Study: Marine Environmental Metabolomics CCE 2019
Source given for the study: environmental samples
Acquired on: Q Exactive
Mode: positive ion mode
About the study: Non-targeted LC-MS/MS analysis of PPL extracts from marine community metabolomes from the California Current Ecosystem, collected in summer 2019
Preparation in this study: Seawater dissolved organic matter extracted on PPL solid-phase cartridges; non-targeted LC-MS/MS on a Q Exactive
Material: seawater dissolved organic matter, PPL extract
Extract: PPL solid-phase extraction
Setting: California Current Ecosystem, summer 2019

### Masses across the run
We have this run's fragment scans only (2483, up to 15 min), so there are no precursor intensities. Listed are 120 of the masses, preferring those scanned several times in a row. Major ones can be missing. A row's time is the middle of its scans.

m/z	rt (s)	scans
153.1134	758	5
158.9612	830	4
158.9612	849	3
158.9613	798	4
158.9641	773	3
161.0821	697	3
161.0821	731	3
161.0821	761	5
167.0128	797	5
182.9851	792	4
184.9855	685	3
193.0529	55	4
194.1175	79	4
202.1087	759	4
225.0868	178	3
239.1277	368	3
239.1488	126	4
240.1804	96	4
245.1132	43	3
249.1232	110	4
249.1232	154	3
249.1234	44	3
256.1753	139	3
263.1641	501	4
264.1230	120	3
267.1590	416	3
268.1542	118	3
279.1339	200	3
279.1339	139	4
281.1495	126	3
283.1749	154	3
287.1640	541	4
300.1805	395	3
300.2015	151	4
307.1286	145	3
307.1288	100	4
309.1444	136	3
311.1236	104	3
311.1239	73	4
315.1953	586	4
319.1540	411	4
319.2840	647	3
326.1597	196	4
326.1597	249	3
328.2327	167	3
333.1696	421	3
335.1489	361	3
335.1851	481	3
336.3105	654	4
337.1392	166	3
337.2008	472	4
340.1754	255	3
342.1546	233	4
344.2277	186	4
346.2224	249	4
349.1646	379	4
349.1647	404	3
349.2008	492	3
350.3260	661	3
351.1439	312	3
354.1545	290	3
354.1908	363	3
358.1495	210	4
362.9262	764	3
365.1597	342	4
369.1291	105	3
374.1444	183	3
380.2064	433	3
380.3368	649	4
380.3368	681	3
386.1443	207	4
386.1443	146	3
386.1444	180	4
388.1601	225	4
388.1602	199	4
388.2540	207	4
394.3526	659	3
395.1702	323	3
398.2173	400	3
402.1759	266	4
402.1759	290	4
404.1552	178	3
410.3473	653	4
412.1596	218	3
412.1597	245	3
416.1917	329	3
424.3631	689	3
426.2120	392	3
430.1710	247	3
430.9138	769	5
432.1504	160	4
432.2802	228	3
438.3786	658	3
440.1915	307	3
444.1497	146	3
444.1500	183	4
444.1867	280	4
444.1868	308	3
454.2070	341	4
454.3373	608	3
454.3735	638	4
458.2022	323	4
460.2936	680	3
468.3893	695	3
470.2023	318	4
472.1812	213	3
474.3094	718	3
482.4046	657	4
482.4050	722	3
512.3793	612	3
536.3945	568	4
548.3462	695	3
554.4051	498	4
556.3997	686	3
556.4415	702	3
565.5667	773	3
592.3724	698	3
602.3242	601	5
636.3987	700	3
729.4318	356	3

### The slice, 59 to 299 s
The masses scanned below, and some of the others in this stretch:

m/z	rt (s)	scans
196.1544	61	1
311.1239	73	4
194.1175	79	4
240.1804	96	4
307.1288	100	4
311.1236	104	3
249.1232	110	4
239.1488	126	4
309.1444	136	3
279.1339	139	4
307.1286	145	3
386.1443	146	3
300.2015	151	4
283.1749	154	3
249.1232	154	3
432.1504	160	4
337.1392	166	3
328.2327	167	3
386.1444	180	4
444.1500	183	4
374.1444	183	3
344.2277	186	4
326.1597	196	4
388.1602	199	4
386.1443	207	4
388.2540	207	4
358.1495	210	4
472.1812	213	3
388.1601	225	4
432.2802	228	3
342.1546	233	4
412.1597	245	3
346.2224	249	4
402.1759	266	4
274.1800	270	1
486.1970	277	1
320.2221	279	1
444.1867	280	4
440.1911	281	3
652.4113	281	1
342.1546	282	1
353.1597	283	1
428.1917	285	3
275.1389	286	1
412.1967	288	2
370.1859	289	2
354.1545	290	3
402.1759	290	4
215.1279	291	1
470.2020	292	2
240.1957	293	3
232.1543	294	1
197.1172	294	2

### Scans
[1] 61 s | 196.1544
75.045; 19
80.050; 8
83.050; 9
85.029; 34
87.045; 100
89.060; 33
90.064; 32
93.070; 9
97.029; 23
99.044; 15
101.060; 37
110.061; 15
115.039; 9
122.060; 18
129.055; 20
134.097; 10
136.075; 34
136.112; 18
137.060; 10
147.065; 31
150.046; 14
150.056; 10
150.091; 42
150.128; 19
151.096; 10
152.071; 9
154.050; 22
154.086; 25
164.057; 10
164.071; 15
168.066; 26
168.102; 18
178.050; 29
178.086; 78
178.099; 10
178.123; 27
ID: Ion formula probably C8H22NO4+.

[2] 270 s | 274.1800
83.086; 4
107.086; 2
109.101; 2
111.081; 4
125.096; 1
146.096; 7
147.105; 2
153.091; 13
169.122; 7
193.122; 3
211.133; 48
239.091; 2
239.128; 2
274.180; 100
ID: Fragments with one fitting formula: 169.122 C10H17O2+, 146.096 C10H12N+, 111.081 C7H11O+, 83.086 C6H11+.

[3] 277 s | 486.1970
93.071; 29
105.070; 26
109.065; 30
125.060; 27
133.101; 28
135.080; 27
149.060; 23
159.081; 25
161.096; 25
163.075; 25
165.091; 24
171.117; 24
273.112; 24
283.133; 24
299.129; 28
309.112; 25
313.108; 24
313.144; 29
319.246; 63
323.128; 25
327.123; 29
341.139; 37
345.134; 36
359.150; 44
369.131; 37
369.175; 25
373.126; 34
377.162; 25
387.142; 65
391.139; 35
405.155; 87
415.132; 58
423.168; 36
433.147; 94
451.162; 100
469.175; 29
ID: The ion is C22H32NO11+.

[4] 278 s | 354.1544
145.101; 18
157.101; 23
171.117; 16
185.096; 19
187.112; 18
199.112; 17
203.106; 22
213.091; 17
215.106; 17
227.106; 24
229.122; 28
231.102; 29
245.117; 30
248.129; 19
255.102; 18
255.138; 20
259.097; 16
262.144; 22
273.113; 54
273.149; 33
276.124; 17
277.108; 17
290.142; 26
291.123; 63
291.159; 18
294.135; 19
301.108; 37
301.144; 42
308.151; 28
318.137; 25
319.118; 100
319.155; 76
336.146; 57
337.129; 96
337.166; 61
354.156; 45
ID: The ion is C17H24NO7+.

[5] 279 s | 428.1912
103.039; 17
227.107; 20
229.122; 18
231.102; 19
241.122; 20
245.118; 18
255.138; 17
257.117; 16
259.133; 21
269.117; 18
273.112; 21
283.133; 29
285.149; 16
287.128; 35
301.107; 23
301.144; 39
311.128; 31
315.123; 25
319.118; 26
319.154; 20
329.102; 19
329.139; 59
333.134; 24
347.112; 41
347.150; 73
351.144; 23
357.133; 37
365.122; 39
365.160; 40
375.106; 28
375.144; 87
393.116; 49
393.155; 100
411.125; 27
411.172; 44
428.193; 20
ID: Likely formula C20H26O9 ([M+NH4]+, ion C20H30NO9+).

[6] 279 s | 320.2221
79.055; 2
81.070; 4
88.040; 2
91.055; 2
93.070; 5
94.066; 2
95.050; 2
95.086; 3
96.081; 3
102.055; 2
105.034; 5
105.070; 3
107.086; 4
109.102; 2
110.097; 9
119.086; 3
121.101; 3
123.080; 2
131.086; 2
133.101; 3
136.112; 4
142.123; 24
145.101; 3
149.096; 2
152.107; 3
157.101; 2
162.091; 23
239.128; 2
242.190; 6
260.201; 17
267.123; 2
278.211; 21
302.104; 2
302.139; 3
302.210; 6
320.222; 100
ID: The ion is C19H30NO3+.

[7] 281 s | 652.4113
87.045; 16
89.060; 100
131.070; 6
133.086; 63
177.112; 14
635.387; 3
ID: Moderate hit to HO-PEG14-OH, OCCOCCOCCOCCOCCOCCOCCOCCOCCOCCOCCOCCOCCOCCO; C28H58O15 as [M+NH4]+. The formula is firmer than the structure.

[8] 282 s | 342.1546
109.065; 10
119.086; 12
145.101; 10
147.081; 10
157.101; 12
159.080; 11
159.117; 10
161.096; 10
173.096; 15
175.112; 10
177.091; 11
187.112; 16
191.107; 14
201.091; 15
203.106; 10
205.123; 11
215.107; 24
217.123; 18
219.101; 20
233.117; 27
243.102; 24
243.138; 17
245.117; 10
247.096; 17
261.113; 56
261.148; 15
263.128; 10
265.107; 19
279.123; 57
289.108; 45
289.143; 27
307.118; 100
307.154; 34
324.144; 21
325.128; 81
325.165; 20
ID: The ion is C16H24NO7+.

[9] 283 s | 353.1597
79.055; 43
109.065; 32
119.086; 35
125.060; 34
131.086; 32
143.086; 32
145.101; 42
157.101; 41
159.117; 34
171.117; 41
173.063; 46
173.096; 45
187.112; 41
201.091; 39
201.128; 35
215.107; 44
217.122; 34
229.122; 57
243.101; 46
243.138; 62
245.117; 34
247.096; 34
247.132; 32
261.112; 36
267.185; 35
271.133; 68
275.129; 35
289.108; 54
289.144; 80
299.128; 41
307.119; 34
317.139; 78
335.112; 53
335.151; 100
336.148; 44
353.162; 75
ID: The ion is C18H25O7+.

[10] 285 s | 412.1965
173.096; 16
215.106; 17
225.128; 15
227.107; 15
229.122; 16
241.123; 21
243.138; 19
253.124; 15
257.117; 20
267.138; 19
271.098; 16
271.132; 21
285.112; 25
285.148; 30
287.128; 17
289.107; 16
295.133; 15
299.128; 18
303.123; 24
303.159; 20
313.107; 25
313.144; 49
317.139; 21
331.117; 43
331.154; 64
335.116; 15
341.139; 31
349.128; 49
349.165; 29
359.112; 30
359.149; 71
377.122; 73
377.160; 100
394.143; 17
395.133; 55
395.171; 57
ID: Likely formula C20H26O8 ([M+NH4]+, ion C20H30NO8+).

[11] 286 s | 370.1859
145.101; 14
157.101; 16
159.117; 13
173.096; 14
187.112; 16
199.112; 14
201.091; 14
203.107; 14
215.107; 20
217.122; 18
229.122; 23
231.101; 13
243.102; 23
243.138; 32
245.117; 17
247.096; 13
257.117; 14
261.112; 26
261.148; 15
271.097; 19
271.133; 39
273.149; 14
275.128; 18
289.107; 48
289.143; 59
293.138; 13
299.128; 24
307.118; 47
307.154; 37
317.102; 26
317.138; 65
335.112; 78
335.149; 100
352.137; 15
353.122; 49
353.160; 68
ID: Likely formula C18H24O7 ([M+NH4]+, ion C18H28NO7+).

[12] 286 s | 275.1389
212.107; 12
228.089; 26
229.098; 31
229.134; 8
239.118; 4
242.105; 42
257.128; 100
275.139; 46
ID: Likely formula C15H18N2O3 ([M+H]+, ion C15H19N2O3+).

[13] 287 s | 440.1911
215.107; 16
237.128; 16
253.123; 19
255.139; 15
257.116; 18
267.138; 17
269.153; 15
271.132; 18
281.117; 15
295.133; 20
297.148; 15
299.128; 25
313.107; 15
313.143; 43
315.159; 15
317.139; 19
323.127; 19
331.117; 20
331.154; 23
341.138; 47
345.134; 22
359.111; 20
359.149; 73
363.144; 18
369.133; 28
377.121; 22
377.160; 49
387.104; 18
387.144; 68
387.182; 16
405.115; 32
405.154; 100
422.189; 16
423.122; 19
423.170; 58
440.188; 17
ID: Likely formula C21H26O9 ([M+NH4]+, ion C21H30NO9+).

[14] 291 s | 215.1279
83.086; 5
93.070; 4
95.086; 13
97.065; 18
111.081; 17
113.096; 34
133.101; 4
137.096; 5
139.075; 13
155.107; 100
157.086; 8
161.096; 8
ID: The ion is C11H19O4+.

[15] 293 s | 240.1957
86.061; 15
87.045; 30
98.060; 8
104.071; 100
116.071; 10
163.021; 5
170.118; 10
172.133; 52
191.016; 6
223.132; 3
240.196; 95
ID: Likely formula C14H25NO2 ([M+H]+, ion C14H26NO2+).
Candidates for C14H25NO2 [M+H]+, with the chance of each:
- 0.11 CC(C)=CCN(CC=C(C)C)CCCC(=O)O (in silico)
- 0.89 other

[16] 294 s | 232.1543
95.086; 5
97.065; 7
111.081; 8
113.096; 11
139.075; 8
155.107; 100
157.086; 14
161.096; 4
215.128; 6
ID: The ion is C11H22NO4+.

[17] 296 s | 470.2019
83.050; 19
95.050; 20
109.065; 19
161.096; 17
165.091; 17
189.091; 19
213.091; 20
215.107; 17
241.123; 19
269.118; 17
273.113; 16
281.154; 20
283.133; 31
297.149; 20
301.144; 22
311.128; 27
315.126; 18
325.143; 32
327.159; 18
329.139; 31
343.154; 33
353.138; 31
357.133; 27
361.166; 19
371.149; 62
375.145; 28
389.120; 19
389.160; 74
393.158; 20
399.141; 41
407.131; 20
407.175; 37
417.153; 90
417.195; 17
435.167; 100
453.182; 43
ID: Likely formula C22H28O10 ([M+NH4]+, ion C22H32NO10+).

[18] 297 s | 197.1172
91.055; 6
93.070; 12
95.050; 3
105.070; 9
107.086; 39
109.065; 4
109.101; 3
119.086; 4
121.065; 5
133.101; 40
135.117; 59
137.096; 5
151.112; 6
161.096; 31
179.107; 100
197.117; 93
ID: [M+H]+, C11H16O3, CC1(C)CC(O)CC2(C)OC(=O)C=C12, Loliolide [level 2] No standard was run, so an isomer is possible. Belongs to Organoheterocyclic compounds / Benzofurans.

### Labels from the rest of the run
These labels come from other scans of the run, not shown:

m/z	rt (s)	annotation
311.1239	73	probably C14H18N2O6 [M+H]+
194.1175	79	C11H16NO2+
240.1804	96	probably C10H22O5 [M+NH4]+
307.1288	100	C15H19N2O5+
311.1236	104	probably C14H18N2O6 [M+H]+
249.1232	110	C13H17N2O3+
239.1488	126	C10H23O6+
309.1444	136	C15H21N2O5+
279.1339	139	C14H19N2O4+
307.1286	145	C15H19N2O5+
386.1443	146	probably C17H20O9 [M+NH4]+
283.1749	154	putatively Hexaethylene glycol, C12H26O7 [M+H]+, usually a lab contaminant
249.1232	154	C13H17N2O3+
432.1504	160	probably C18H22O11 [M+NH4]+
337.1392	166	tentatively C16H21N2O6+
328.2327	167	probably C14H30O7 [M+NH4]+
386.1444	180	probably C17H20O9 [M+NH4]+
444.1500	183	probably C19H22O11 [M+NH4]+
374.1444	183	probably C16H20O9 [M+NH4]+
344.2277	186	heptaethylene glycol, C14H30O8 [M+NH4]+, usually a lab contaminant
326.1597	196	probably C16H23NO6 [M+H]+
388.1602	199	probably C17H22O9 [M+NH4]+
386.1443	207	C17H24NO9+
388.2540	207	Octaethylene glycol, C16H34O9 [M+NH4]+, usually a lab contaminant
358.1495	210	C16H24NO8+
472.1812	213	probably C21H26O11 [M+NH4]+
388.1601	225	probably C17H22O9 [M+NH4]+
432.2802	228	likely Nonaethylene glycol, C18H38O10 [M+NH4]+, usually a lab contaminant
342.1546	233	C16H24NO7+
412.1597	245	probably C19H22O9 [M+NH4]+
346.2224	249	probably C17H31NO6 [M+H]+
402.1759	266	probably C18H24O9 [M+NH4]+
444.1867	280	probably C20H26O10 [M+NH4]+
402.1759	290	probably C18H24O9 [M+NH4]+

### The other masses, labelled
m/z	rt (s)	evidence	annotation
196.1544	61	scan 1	tentatively C8H22NO4+
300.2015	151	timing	probably [M+NH4]+ of the molecule that gives 283.1749 (putatively Hexaethylene glycol), usually a lab contaminant
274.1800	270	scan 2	not assigned
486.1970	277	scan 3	C22H32NO11+
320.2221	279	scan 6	C19H30NO3+
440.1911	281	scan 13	probably C21H26O9 [M+NH4]+
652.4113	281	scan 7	tentatively HO-PEG14-OH or an isomer, C28H58O15 [M+NH4]+, usually a lab contaminant
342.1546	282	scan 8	C16H24NO7+
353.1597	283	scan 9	C18H25O7+
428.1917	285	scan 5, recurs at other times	probably C20H26O9 [M+NH4]+ (perhaps background, or a peak's tail)
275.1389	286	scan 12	probably C15H18N2O3 [M+H]+
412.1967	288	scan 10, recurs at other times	probably C20H26O8 [M+NH4]+ (perhaps background, or a peak's tail)
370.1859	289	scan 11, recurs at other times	probably C18H24O7 [M+NH4]+ (perhaps background, or a peak's tail)
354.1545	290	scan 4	C17H24NO7+
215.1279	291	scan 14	C11H19O4+
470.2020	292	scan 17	probably C22H28O10 [M+NH4]+
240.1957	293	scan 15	probably C14H25NO2 [M+H]+
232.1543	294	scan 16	C11H22NO4+
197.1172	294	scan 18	putatively Loliolide, C11H16O3 [M+H]+

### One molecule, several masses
- At 154 s, 2 masses probably come from one molecule, putatively Hexaethylene glycol (C12H26O7), usually a lab contaminant: 283.1749 [M+H]+ and 300.2015 [M+NH4]+.